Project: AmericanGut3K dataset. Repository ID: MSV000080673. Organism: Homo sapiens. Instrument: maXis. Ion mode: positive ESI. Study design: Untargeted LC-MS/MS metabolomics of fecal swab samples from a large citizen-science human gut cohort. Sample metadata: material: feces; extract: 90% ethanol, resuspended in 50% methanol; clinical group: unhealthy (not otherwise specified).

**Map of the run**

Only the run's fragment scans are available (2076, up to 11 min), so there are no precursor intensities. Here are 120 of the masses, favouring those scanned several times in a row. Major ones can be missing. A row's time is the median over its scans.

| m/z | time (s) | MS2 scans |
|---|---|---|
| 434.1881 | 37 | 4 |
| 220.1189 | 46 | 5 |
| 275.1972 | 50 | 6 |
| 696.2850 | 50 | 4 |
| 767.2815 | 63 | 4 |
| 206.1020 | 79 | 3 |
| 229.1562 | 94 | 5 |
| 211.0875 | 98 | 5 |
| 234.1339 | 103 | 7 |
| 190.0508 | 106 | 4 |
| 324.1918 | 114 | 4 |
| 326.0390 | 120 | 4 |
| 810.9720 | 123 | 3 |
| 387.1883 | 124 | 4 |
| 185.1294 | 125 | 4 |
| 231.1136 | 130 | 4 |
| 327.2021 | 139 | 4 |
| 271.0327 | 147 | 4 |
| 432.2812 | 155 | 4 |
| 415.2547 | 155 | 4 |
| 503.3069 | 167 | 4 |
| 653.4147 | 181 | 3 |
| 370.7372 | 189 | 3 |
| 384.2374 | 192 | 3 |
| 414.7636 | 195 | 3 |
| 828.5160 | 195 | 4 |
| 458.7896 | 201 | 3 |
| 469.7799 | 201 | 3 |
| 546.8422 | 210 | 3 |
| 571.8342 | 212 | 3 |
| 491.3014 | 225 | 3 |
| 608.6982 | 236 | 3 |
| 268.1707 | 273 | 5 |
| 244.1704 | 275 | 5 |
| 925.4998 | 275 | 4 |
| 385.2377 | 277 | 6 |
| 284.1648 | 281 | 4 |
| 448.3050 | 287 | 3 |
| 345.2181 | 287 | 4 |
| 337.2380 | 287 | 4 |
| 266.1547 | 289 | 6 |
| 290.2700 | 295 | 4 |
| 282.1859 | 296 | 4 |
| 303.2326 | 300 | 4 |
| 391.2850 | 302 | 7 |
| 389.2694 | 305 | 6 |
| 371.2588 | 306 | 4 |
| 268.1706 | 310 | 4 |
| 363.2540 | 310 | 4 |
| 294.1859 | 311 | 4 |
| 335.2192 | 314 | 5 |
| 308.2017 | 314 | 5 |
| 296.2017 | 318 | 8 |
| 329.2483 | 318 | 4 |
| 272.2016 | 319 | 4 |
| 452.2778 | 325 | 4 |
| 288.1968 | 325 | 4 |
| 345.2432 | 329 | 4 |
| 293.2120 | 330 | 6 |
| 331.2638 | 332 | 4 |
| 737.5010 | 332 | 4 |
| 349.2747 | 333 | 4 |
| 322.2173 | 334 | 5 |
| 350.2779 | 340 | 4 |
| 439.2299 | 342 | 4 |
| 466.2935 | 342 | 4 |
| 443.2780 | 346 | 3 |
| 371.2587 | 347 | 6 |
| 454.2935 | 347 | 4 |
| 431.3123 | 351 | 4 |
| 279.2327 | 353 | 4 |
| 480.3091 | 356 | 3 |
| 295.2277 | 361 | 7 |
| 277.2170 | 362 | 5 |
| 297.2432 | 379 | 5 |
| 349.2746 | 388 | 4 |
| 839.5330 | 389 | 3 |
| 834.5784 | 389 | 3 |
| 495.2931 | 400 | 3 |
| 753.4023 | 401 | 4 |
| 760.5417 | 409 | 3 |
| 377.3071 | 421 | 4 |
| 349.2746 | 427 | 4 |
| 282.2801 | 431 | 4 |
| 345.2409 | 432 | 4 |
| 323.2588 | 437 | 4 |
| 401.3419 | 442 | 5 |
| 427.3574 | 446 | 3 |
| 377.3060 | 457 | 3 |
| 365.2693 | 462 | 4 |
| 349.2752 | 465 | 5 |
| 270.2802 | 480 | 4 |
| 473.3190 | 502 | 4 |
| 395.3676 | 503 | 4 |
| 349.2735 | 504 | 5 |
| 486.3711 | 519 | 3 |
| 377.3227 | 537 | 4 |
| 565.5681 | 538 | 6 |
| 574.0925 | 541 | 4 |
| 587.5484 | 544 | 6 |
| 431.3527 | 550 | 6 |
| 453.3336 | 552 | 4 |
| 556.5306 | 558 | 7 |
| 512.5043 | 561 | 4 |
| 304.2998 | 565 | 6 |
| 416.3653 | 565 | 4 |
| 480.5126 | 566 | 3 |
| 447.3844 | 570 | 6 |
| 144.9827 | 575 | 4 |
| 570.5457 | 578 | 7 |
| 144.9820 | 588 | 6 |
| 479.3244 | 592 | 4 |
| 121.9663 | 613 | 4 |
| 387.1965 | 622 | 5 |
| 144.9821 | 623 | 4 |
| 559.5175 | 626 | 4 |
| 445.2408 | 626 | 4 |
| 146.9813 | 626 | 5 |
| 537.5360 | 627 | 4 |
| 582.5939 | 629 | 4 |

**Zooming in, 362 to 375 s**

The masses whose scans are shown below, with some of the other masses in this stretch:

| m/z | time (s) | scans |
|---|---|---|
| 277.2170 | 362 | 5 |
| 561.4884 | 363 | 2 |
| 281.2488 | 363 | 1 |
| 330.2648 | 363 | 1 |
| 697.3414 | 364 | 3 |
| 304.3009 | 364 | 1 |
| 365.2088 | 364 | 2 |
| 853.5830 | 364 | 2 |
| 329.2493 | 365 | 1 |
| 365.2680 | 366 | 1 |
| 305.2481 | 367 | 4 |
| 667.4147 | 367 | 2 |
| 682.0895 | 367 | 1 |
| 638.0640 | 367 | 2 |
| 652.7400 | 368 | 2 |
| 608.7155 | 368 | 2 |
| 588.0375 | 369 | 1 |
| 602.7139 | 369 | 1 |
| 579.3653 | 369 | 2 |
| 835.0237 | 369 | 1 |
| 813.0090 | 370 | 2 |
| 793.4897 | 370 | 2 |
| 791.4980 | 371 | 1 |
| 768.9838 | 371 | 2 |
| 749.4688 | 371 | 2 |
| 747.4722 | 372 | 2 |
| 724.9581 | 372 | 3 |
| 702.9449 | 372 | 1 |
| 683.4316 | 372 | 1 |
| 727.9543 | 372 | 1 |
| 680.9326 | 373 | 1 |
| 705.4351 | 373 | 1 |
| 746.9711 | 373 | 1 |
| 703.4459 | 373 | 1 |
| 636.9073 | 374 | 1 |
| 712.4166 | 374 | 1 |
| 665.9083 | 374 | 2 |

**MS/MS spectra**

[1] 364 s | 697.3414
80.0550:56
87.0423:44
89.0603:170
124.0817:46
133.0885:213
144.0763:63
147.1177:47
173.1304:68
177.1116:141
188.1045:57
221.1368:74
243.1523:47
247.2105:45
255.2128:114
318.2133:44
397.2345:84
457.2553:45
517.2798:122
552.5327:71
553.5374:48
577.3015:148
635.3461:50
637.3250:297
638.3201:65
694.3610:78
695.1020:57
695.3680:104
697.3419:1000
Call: Tentative composition C33H54NaO14+. This scan alone may not settle the call.
Annotated peaks:
  89.0603: C4H9O2+
  147.1177: C11H15+
  255.2128: C19H27+
  397.2345: C23H34NaO4+
  457.2553: C25H38NaO6+
  517.2798: C27H42NaO8+
  635.3461: C32H52NaO11+ (CH2O3 lost)
  697.3419: C33H54NaO14+ precursor

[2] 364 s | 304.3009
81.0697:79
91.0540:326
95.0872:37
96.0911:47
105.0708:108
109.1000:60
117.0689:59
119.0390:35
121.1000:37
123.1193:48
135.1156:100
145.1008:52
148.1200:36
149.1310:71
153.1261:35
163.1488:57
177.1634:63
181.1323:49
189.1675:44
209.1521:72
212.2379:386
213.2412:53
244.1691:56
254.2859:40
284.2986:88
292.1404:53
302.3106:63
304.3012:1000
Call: Composition C21H38N+; not identified further.
Annotated peaks:
  81.0697: C6H9+
  91.0540: C7H7+
  105.0708: C8H9+
  163.1488: C12H19+
  212.2379: C14H30N+ (C7H8 lost)
  254.2859: C17H36N+ (C4H2 lost)
  304.3012: C21H38N+ precursor

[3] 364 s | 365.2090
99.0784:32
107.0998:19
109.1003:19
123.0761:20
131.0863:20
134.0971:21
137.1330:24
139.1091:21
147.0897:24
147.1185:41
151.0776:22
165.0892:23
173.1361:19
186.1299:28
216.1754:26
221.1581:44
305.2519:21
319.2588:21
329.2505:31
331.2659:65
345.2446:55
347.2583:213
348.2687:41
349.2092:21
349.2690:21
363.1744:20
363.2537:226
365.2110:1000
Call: Low-mass fragments fit 147.1185 C11H15+, 137.1330 C10H17+, 134.0971 C9H12N+, 131.0863 C10H11+. No formula scored well. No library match.

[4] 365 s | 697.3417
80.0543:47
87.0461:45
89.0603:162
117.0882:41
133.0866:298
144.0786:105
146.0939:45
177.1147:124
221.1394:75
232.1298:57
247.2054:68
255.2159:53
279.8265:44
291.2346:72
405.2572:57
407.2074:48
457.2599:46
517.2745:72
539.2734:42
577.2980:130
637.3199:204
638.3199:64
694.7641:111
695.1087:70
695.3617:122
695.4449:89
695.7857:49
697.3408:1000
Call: Tentative composition C33H54NaO14+. This scan alone may not settle the call.
Annotated peaks:
  89.0603: C4H9O2+
  221.1394: C10H21O5+
  291.2346: C19H31O2+
  457.2599: C25H38NaO6+
  577.2980: C29H46NaO10+
  637.3199: C31H50NaO12+ (C2H4O2 lost)
  697.3408: C33H54NaO14+ precursor

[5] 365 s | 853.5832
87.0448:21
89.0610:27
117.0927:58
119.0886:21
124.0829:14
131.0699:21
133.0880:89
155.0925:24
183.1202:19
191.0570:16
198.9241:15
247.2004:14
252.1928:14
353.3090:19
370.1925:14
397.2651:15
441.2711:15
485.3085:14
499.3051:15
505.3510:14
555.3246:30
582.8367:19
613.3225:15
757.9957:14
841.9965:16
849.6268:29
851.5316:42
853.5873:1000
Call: Tentative composition C42H86NaO15+. This ion alone may not settle the call.

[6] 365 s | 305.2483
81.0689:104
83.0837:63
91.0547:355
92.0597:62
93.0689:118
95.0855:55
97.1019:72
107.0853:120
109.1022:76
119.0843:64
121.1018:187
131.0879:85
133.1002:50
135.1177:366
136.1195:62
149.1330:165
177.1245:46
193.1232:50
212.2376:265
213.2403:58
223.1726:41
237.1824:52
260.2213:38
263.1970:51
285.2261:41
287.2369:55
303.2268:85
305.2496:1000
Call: Composition C20H33O2+; not identified further.
Annotated peaks:
  91.0547: C7H7+
  95.0855: C7H11+
  97.1019: C7H13+
  107.0853: C8H11+
  109.1022: C8H13+
  121.1018: C9H13+
  135.1177: C10H15+
  149.1330: C11H17+
  193.1232: C12H17O2+
  287.2369: C20H31O+ (H2O lost)
  305.2496: C20H33O2+ precursor

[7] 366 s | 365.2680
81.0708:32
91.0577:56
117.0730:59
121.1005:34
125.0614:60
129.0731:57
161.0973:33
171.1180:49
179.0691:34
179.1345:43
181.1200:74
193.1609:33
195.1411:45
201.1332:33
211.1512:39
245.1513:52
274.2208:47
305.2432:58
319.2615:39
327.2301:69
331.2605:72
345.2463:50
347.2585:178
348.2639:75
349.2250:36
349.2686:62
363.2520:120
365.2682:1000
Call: Tentative composition C22H37O4+. This scan alone may not settle the call.

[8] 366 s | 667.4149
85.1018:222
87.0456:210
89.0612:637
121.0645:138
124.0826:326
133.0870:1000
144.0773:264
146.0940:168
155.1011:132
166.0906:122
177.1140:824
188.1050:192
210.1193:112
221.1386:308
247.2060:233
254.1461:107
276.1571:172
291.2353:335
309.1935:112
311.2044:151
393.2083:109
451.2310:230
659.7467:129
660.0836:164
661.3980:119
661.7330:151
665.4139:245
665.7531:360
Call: Low-mass fragments fit 85.1018 C6H13+. No formula scored well. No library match.

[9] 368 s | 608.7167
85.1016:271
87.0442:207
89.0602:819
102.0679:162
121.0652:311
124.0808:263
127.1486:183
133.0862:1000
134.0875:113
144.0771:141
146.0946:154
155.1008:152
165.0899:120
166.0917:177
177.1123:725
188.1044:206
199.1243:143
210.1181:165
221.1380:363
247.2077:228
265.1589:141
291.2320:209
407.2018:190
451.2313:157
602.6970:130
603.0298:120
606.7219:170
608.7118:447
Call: Low-mass fragments fit 144.0771 C5H10N3O2+, 127.1486 C9H19+, 89.0602 C4H9O2+, 87.0442 C4H7O2+, 85.1016 C6H13+. No formula scored well. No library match.

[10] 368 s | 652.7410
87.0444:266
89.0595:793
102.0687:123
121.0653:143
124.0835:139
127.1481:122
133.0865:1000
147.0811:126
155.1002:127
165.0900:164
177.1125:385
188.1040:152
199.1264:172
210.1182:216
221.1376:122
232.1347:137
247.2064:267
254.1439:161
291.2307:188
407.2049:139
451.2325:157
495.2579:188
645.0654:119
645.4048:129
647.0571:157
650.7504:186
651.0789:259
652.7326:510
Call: Low-mass fragments fit 127.1481 C9H19+, 89.0595 C4H9O2+, 87.0444 C4H7O2+. No formula scored well. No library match.

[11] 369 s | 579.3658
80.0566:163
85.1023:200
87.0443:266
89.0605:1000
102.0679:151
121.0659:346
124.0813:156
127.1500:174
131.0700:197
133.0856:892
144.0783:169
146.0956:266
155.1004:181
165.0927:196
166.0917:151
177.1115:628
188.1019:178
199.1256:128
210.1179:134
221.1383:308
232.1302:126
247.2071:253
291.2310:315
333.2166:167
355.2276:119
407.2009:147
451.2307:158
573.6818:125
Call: Low-mass fragments fit 165.0927 C10H13O2+, 121.0659 C8H9O+, 89.0605 C4H9O2+, 87.0443 C4H7O2+, 85.1023 C6H13+. No formula scored well. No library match.

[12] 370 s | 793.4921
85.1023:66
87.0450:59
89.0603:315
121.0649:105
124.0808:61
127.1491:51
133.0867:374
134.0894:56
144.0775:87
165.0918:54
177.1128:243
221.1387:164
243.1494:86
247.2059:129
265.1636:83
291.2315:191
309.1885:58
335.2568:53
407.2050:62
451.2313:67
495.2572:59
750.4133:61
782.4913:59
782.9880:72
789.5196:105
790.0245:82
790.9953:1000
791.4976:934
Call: Low-mass fragments fit 127.1491 C9H19+, 89.0603 C4H9O2+, 87.0450 C4H7O2+, 85.1023 C6H13+. No formula scored well. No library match.

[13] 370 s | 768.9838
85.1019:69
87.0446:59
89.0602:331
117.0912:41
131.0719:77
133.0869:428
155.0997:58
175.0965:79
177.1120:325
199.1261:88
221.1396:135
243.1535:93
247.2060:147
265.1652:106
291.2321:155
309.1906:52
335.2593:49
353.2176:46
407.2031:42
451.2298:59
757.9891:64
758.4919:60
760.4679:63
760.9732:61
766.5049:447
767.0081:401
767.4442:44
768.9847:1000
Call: Low-mass fragments fit 131.0719 C6H11O3+, 89.0602 C4H9O2+, 87.0446 C4H7O2+, 85.1019 C6H13+. No formula scored well. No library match.

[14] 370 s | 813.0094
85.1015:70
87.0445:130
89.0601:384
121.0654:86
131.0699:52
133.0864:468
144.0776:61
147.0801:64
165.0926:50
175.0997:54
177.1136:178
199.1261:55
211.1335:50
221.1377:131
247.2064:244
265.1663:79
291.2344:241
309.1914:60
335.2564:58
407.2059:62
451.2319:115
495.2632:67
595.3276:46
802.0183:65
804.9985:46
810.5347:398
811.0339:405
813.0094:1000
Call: Low-mass fragments fit 165.0926 C10H13O2+, 89.0601 C4H9O2+, 87.0445 C4H7O2+, 85.1015 C6H13+. No formula scored well. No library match.

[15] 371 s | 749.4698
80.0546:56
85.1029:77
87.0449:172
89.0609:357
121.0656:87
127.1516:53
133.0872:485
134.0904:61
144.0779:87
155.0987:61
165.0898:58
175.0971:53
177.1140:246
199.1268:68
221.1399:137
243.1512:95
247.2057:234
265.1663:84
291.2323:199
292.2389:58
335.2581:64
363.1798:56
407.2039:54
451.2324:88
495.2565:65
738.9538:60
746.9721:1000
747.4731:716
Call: Low-mass fragments fit 89.0609 C4H9O2+, 87.0449 C4H7O2+. No formula scored well. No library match.

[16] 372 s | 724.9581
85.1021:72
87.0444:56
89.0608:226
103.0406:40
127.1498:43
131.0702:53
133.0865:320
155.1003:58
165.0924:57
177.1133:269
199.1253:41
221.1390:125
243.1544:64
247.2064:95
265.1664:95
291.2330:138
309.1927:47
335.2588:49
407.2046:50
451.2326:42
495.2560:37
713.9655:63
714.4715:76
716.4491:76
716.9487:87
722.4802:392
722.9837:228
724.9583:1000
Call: Low-mass fragments fit 89.0608 C4H9O2+, 87.0444 C4H7O2+, 85.1021 C6H13+. No formula scored well. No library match.

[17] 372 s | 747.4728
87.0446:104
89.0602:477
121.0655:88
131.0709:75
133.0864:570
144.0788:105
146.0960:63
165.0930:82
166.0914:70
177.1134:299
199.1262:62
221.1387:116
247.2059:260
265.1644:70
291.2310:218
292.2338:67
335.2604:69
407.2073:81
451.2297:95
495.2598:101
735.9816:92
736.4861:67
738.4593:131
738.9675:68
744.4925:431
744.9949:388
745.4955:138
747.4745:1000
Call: Low-mass fragments fit 89.0602 C4H9O2+, 87.0446 C4H7O2+. No formula scored well. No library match.

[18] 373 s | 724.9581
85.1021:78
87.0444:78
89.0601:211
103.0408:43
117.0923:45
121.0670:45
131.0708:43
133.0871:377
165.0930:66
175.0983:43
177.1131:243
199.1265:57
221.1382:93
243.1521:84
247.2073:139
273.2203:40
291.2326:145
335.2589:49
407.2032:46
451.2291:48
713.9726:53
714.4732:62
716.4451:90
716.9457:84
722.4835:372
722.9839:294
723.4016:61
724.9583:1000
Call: Low-mass fragments fit 117.0923 C6H13O2+, 89.0601 C4H9O2+, 87.0444 C4H7O2+, 85.1021 C6H13+. No formula scored well. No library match.

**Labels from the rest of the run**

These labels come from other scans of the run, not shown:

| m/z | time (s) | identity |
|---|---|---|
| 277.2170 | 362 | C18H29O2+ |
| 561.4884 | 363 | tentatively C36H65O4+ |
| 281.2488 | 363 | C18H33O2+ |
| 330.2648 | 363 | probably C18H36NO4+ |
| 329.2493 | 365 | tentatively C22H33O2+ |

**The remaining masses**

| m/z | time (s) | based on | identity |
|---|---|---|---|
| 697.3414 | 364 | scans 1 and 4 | tentatively C33H54NaO14+ |
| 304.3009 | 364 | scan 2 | C21H38N+ |
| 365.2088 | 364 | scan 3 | unknown |
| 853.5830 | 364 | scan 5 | tentatively C42H86NaO15+ |
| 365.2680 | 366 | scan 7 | tentatively C22H37O4+ |
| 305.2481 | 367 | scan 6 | C20H33O2+ |
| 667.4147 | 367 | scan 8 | unknown |
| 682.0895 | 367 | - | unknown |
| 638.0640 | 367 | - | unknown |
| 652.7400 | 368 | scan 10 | unknown |
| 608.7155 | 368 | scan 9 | unknown |
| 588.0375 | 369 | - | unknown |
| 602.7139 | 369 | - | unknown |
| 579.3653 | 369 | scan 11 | unknown |
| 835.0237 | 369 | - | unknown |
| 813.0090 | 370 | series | probably a PEG-type polymer or detergent, one of a series 44.026 Da apart in neutral mass |
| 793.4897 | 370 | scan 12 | unknown |
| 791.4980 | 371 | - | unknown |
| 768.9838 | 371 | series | probably a PEG-type polymer or detergent, one of a series 44.026 Da apart in neutral mass |
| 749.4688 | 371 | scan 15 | unknown |
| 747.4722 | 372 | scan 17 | unknown |
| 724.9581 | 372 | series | probably a PEG-type polymer or detergent, one of a series 44.026 Da apart in neutral mass |
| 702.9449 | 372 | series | probably a PEG-type polymer or detergent, one of a series 44.026 Da apart in neutral mass |
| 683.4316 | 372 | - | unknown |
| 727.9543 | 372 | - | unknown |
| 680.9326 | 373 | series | probably a PEG-type polymer or detergent, one of a series 44.026 Da apart in neutral mass |
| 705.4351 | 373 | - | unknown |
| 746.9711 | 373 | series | probably a PEG-type polymer or detergent, one of a series 44.026 Da apart in neutral mass |
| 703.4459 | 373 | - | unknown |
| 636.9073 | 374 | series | probably a PEG-type polymer or detergent, one of a series 44.026 Da apart in neutral mass |
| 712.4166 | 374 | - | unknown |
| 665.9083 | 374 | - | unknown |